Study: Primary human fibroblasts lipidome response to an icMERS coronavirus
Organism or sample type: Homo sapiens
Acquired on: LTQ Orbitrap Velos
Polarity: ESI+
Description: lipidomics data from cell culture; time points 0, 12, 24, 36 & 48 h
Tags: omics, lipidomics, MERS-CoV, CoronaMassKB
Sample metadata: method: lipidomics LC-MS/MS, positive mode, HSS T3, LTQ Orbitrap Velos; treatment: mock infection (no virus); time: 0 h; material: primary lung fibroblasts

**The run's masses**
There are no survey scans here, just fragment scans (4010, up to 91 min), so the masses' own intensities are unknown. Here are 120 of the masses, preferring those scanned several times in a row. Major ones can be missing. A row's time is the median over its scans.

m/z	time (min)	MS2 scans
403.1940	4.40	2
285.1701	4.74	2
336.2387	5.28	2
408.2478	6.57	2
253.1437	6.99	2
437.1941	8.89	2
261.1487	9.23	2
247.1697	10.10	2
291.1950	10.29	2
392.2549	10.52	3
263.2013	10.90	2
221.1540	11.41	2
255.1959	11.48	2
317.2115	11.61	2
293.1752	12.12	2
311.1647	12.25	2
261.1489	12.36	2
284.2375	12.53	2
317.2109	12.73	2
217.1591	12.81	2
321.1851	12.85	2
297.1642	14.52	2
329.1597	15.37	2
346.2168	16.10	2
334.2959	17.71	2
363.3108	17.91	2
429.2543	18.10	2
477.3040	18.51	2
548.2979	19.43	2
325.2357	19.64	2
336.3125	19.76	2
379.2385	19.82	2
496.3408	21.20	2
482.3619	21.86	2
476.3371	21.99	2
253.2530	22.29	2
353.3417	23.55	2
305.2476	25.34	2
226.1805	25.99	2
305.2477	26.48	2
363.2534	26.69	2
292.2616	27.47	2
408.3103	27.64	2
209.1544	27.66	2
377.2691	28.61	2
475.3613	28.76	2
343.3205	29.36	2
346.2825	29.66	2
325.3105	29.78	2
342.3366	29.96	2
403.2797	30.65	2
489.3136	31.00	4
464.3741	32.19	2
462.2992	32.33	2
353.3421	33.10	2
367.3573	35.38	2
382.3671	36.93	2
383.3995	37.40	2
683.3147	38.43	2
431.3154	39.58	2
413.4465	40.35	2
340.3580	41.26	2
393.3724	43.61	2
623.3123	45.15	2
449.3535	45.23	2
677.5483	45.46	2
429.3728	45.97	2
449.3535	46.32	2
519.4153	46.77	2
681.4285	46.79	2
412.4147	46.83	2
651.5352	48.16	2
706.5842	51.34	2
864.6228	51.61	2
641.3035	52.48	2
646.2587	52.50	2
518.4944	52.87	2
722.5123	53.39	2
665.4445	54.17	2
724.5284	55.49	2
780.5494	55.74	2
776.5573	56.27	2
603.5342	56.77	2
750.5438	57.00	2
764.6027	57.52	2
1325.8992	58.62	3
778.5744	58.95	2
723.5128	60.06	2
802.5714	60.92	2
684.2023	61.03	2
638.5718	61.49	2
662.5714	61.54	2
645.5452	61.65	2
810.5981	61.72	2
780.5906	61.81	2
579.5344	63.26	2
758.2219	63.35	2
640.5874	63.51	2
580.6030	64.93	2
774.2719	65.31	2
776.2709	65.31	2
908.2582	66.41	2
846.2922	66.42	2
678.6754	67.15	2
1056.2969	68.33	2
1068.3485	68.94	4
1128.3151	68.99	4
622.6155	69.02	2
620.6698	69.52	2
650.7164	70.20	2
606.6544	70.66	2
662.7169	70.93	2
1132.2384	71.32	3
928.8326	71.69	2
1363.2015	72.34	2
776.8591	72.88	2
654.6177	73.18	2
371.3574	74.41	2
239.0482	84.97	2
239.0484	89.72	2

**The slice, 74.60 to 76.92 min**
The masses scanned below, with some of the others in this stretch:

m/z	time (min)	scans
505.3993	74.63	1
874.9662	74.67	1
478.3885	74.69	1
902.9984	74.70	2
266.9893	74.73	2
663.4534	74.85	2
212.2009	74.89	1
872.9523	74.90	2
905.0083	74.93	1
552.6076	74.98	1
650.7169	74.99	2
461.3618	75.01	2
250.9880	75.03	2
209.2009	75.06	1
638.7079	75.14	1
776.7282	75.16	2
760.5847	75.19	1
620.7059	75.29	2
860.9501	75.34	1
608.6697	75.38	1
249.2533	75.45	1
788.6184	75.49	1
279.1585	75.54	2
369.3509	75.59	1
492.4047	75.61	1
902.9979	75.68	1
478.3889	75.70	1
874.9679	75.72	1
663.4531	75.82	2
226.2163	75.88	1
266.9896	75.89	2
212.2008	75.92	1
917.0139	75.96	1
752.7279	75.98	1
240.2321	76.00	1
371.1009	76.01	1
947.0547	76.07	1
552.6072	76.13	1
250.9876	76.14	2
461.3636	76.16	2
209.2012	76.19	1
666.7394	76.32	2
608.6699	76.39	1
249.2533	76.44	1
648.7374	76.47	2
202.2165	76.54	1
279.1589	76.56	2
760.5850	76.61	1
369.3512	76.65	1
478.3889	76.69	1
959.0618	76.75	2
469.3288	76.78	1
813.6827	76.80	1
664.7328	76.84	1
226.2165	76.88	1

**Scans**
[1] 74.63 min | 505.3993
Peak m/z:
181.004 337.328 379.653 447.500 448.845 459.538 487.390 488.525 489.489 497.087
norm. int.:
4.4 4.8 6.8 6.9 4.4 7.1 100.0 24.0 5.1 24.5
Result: Neutral losses: H2O to 487.390. Ion formula probably C30H53N2O4+. Estimated probability 0.83.

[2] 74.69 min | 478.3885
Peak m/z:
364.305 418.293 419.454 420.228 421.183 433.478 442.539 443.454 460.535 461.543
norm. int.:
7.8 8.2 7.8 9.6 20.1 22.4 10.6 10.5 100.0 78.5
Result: Ion formula probably C29H52NO4+. This scan alone may not settle the call. Much of the strong signal is not assigned to this ion.

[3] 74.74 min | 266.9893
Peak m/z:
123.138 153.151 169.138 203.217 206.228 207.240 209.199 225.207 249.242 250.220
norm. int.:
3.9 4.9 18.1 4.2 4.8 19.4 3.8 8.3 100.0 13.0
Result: Likely inorganic or metal-containing ion. This scan alone may not settle the call. Estimated probability 0.78.

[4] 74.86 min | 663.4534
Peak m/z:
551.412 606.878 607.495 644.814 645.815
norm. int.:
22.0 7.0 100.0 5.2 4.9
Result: Composition C42H64O4P+; not identified further. This scan alone may not settle the call. Much of the strong signal is not assigned to this ion.

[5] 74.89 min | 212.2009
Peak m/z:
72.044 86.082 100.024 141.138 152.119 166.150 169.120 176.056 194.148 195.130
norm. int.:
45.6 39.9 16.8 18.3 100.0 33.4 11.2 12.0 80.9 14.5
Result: Ion formula probably C13H26NO+. Much of the strong signal is not assigned to this ion.

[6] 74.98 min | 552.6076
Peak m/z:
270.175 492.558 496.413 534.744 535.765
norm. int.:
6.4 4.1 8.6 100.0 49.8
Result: Ion formula probably C37H78NO+.

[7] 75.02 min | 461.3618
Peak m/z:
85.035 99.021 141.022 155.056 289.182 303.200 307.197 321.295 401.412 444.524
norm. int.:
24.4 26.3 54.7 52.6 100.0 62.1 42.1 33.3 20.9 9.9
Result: Composition C29H49O4+; not identified further. This scan alone may not settle the call. Much of the strong signal is not assigned to this ion.

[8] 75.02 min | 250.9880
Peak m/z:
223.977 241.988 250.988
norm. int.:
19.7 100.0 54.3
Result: Likely inorganic or metal-containing ion. This scan alone may not settle the call. Estimated probability 0.78.

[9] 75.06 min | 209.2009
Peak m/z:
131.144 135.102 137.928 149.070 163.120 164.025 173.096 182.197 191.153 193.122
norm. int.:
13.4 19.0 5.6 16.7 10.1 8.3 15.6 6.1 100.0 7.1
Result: Composition C13H25N2+; not identified further. This scan alone may not settle the call. Much of the strong signal is not assigned to this ion.

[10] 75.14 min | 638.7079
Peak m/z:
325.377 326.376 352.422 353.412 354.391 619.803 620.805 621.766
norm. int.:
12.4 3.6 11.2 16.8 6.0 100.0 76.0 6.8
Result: Likely inorganic or metal-containing ion. This scan alone may not settle the call. Estimated probability 0.78.

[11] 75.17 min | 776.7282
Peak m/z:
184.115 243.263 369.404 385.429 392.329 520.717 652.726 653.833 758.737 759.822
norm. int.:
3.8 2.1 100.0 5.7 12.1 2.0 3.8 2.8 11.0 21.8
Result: Ion formula probably C53H94NO2+. This scan alone may not settle the call. Much of the strong signal is not assigned to this ion.

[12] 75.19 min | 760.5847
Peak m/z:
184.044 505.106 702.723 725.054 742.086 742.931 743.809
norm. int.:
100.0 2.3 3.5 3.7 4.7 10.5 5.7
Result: Composition C42H83NO8P+; not identified further. This scan alone may not settle the call.

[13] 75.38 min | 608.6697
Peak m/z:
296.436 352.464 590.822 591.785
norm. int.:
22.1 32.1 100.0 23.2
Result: Likely inorganic or metal-containing ion. This scan alone may not settle the call. Estimated probability 0.78.

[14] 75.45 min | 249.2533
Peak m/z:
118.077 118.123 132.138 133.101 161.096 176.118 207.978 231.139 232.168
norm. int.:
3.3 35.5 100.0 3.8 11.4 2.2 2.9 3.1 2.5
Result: Low-mass fragments fit 132.138 C7H18NO+, 118.123 C6H16NO+.

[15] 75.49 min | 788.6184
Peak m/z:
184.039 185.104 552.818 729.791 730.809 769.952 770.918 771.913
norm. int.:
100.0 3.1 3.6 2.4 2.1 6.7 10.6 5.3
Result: Tentatively the lipid PC 36:1 (C44H86NO8P, [M+H]+). Estimated probability 0.51.

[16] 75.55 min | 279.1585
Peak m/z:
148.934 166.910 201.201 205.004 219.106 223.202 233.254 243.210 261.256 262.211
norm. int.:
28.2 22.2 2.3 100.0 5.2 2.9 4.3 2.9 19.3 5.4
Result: Composition C16H23O4+; not identified further. This scan alone may not settle the call. Much of the strong signal is not assigned to this ion.

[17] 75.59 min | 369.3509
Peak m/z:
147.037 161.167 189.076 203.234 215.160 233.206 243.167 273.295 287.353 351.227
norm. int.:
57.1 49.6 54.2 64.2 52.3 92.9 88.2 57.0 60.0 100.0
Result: Composition C27H45+; not identified further. This scan alone may not settle the call. Much of the strong signal is not assigned to this ion.

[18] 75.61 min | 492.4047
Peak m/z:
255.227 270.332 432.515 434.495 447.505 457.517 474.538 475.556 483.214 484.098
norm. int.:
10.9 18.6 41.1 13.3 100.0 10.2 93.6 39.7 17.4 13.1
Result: Ion formula probably C30H54NO4+. This scan alone may not settle the call. Much of the strong signal is not assigned to this ion.

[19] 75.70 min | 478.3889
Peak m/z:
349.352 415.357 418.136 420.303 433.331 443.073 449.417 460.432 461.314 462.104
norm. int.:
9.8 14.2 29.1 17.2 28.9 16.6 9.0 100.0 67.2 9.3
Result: Neutral losses: C2H7N to 433.331. Ion formula probably C29H52NO4+. This scan alone may not settle the call. Much of the strong signal is not assigned to this ion.

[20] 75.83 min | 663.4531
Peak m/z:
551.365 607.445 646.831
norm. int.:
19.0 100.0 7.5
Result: Composition C42H64O4P+; not identified further. This scan alone may not settle the call. Much of the strong signal is not assigned to this ion.

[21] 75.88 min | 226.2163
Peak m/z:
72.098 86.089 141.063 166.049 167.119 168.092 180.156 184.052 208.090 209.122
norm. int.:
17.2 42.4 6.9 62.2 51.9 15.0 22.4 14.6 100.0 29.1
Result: Composition C14H28NO+; not identified further. This scan alone may not settle the call. Much of the strong signal is not assigned to this ion.

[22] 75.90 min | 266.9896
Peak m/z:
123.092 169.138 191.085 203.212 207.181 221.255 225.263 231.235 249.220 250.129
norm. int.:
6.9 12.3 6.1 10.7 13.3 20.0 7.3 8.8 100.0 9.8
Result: Likely inorganic or metal-containing ion. This scan alone may not settle the call. Estimated probability 0.78.

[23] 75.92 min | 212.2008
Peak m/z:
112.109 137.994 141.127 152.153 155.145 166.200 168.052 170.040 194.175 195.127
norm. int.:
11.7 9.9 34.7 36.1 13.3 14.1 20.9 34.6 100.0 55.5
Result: Ion formula probably C13H26NO+. Much of the strong signal is not assigned to this ion.

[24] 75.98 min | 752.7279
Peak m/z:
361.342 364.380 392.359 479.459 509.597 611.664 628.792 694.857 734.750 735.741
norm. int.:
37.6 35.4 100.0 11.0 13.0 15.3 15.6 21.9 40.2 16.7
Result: Ion formula probably C51H94NO2+. Much of the strong signal is not assigned to this ion.

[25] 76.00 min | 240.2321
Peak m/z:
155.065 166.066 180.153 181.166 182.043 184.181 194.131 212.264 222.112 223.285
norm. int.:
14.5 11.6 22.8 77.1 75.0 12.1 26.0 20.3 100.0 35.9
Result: Ion formula probably C15H30NO+. This scan alone may not settle the call. Much of the strong signal is not assigned to this ion.

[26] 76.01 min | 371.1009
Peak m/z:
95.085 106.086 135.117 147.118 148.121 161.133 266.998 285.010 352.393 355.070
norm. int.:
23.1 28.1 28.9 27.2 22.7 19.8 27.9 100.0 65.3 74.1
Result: Low-mass fragments fit 161.133 C12H17+, 147.118 C11H15+, 135.117 C10H15+, 106.086 C4H12NO2+, 95.085 C7H11+.

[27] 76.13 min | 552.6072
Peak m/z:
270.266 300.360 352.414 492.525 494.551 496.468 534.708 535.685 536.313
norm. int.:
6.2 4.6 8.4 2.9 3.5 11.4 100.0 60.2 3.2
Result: Likely inorganic or metal-containing ion. Estimated probability 0.80.

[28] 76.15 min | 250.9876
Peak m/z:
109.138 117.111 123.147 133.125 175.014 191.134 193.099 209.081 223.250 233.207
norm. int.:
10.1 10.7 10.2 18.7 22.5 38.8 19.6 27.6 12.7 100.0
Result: Likely inorganic or metal-containing ion. This scan alone may not settle the call. Estimated probability 0.78.

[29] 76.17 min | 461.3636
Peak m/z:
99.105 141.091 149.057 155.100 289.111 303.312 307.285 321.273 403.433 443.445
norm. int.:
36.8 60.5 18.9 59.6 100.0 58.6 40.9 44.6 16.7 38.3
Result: Ion formula probably C29H49O4+. This scan alone may not settle the call. Much of the strong signal is not assigned to this ion.

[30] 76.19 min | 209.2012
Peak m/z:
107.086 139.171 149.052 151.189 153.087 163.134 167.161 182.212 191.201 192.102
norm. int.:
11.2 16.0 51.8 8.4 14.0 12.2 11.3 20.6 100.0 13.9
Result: Ion formula probably C13H25N2+. This scan alone may not settle the call. Much of the strong signal is not assigned to this ion.

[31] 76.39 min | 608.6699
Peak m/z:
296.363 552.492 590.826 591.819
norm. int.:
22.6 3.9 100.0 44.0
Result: Likely inorganic or metal-containing ion. This scan alone may not settle the call. Estimated probability 0.78.

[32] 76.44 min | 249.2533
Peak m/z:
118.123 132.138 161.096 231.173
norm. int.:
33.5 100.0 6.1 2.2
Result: Low-mass fragments fit 132.138 C7H18NO+, 118.123 C6H16NO+.

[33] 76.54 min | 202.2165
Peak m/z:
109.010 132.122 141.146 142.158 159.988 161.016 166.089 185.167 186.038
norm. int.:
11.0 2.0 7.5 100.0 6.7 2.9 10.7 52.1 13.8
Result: Ion C12H28NO+, likely [M+H]+ of C12H27NO; structure open. Estimated probability 0.74.

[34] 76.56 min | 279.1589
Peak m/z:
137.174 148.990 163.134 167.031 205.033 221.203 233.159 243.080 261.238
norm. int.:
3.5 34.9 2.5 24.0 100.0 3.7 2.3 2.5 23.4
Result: Composition C16H23O4+; not identified further. This scan alone may not settle the call. Much of the strong signal is not assigned to this ion.

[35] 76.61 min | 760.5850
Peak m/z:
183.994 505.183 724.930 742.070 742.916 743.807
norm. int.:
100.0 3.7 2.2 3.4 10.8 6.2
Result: Tentatively the lipid PE 37:1 (C42H82NO8P, [M+H]+). Estimated probability 0.51.

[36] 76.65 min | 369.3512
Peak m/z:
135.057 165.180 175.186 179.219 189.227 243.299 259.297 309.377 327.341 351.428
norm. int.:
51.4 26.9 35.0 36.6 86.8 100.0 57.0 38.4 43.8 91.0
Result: Composition C27H45+; not identified further. This scan alone may not settle the call. Much of the strong signal is not assigned to this ion.

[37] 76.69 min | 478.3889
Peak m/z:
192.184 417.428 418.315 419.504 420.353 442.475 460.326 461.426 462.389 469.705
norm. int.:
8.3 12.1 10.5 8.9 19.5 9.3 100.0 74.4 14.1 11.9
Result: Ion formula probably C29H52NO4+. This scan alone may not settle the call. Much of the strong signal is not assigned to this ion.

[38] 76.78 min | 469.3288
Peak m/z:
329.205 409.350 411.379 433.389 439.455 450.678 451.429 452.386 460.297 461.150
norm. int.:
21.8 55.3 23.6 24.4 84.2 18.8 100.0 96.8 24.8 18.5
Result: Ion formula probably C28H46NaO4+. This scan alone may not settle the call. Much of the strong signal is not assigned to this ion.

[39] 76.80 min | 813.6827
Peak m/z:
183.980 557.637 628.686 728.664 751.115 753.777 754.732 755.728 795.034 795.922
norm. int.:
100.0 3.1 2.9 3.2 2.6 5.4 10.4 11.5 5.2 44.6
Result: Ion formula probably C47H94N2O6P+. This scan alone may not settle the call. Estimated probability 0.72.

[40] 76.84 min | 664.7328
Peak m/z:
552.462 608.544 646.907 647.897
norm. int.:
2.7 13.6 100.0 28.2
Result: Likely inorganic or metal-containing ion. This scan alone may not settle the call. Estimated probability 0.78.

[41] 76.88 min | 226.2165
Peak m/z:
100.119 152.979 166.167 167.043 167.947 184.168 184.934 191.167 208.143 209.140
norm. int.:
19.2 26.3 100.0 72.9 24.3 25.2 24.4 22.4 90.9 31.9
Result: Ion formula probably C14H28NO+. This scan alone may not settle the call. Much of the strong signal is not assigned to this ion.

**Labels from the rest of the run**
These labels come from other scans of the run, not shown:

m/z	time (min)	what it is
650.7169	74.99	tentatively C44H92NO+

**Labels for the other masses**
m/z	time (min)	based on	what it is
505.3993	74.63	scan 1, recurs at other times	tentatively C30H53N2O4+ (perhaps background, or a peak's tail)
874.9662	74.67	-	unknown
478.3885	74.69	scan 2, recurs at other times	tentatively C29H52NO4+ (the spectrum may be mixed) (perhaps background, or a peak's tail)
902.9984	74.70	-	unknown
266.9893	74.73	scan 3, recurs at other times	probably an inorganic or metal-containing ion (perhaps background, or a peak's tail)
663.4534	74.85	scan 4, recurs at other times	probably C42H64O4P+ (the spectrum may be mixed) (perhaps background, or a peak's tail)
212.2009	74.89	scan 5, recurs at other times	tentatively C13H26NO+ (the spectrum may be mixed) (perhaps background, or a peak's tail)
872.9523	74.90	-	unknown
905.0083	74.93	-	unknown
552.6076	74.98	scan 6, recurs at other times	tentatively C37H78NO+ (perhaps background, or a peak's tail)
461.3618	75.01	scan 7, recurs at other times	probably C29H49O4+ (the spectrum may be mixed) (perhaps background, or a peak's tail)
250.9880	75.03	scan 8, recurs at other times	probably an inorganic or metal-containing ion (perhaps background, or a peak's tail)
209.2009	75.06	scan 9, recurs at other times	probably C13H25N2+ (the spectrum may be mixed) (perhaps background, or a peak's tail)
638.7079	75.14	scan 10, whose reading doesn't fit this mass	unknown
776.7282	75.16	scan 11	tentatively C53H94NO2+ (the spectrum may be mixed)
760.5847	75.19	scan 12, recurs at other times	probably C42H83NO8P+ (perhaps background, or a peak's tail)
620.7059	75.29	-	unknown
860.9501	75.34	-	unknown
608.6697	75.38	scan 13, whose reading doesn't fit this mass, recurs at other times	unknown (perhaps background, or a peak's tail)
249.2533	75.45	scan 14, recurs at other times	unknown (perhaps background, or a peak's tail)
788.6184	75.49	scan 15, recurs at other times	tentatively PC 36:1, C44H86NO8P [M+H]+ (perhaps background, or a peak's tail)
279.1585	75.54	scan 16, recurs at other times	probably C16H23O4+ (the spectrum may be mixed) (perhaps background, or a peak's tail)
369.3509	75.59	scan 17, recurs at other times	probably C27H45+ (the spectrum may be mixed) (perhaps background, or a peak's tail)
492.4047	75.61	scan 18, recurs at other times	tentatively C30H54NO4+ (the spectrum may be mixed) (perhaps background, or a peak's tail)
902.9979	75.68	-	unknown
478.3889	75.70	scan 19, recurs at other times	tentatively C29H52NO4+ (the spectrum may be mixed) (perhaps background, or a peak's tail)
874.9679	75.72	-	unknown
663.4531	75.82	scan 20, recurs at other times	probably C42H64O4P+ (the spectrum may be mixed) (perhaps background, or a peak's tail)
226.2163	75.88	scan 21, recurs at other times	probably C14H28NO+ (the spectrum may be mixed) (perhaps background, or a peak's tail)
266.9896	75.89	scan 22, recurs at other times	probably an inorganic or metal-containing ion (perhaps background, or a peak's tail)
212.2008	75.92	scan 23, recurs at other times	tentatively C13H26NO+ (the spectrum may be mixed) (perhaps background, or a peak's tail)
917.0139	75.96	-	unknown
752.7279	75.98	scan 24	tentatively C51H94NO2+ (the spectrum may be mixed)
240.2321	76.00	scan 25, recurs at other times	tentatively C15H30NO+ (the spectrum may be mixed) (perhaps background, or a peak's tail)
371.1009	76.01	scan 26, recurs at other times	unknown (perhaps background, or a peak's tail)
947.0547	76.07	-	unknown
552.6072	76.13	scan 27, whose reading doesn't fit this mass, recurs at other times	unknown (perhaps background, or a peak's tail)
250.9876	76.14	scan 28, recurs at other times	probably an inorganic or metal-containing ion (perhaps background, or a peak's tail)
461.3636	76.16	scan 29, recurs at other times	tentatively C29H49O4+ (the spectrum may be mixed) (perhaps background, or a peak's tail)
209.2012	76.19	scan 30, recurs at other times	tentatively C13H25N2+ (the spectrum may be mixed) (perhaps background, or a peak's tail)
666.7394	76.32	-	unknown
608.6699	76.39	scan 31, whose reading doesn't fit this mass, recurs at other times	unknown (perhaps background, or a peak's tail)
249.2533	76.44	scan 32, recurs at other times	unknown (perhaps background, or a peak's tail)
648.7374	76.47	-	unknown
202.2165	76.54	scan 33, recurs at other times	probably C12H27NO [M+H]+ (perhaps background, or a peak's tail)
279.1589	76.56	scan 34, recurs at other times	probably C16H23O4+ (the spectrum may be mixed) (perhaps background, or a peak's tail)
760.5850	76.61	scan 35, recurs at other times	tentatively PE 37:1, C42H82NO8P [M+H]+ (perhaps background, or a peak's tail)
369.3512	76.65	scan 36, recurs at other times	probably C27H45+ (the spectrum may be mixed) (perhaps background, or a peak's tail)
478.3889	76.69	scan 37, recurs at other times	tentatively C29H52NO4+ (the spectrum may be mixed) (perhaps background, or a peak's tail)
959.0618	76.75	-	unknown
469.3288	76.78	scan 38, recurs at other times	tentatively C28H46NaO4+ (the spectrum may be mixed) (perhaps background, or a peak's tail)
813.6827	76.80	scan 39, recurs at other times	tentatively C47H94N2O6P+ (perhaps background, or a peak's tail)
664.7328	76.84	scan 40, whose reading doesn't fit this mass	unknown
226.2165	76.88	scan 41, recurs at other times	tentatively C14H28NO+ (the spectrum may be mixed) (perhaps background, or a peak's tail)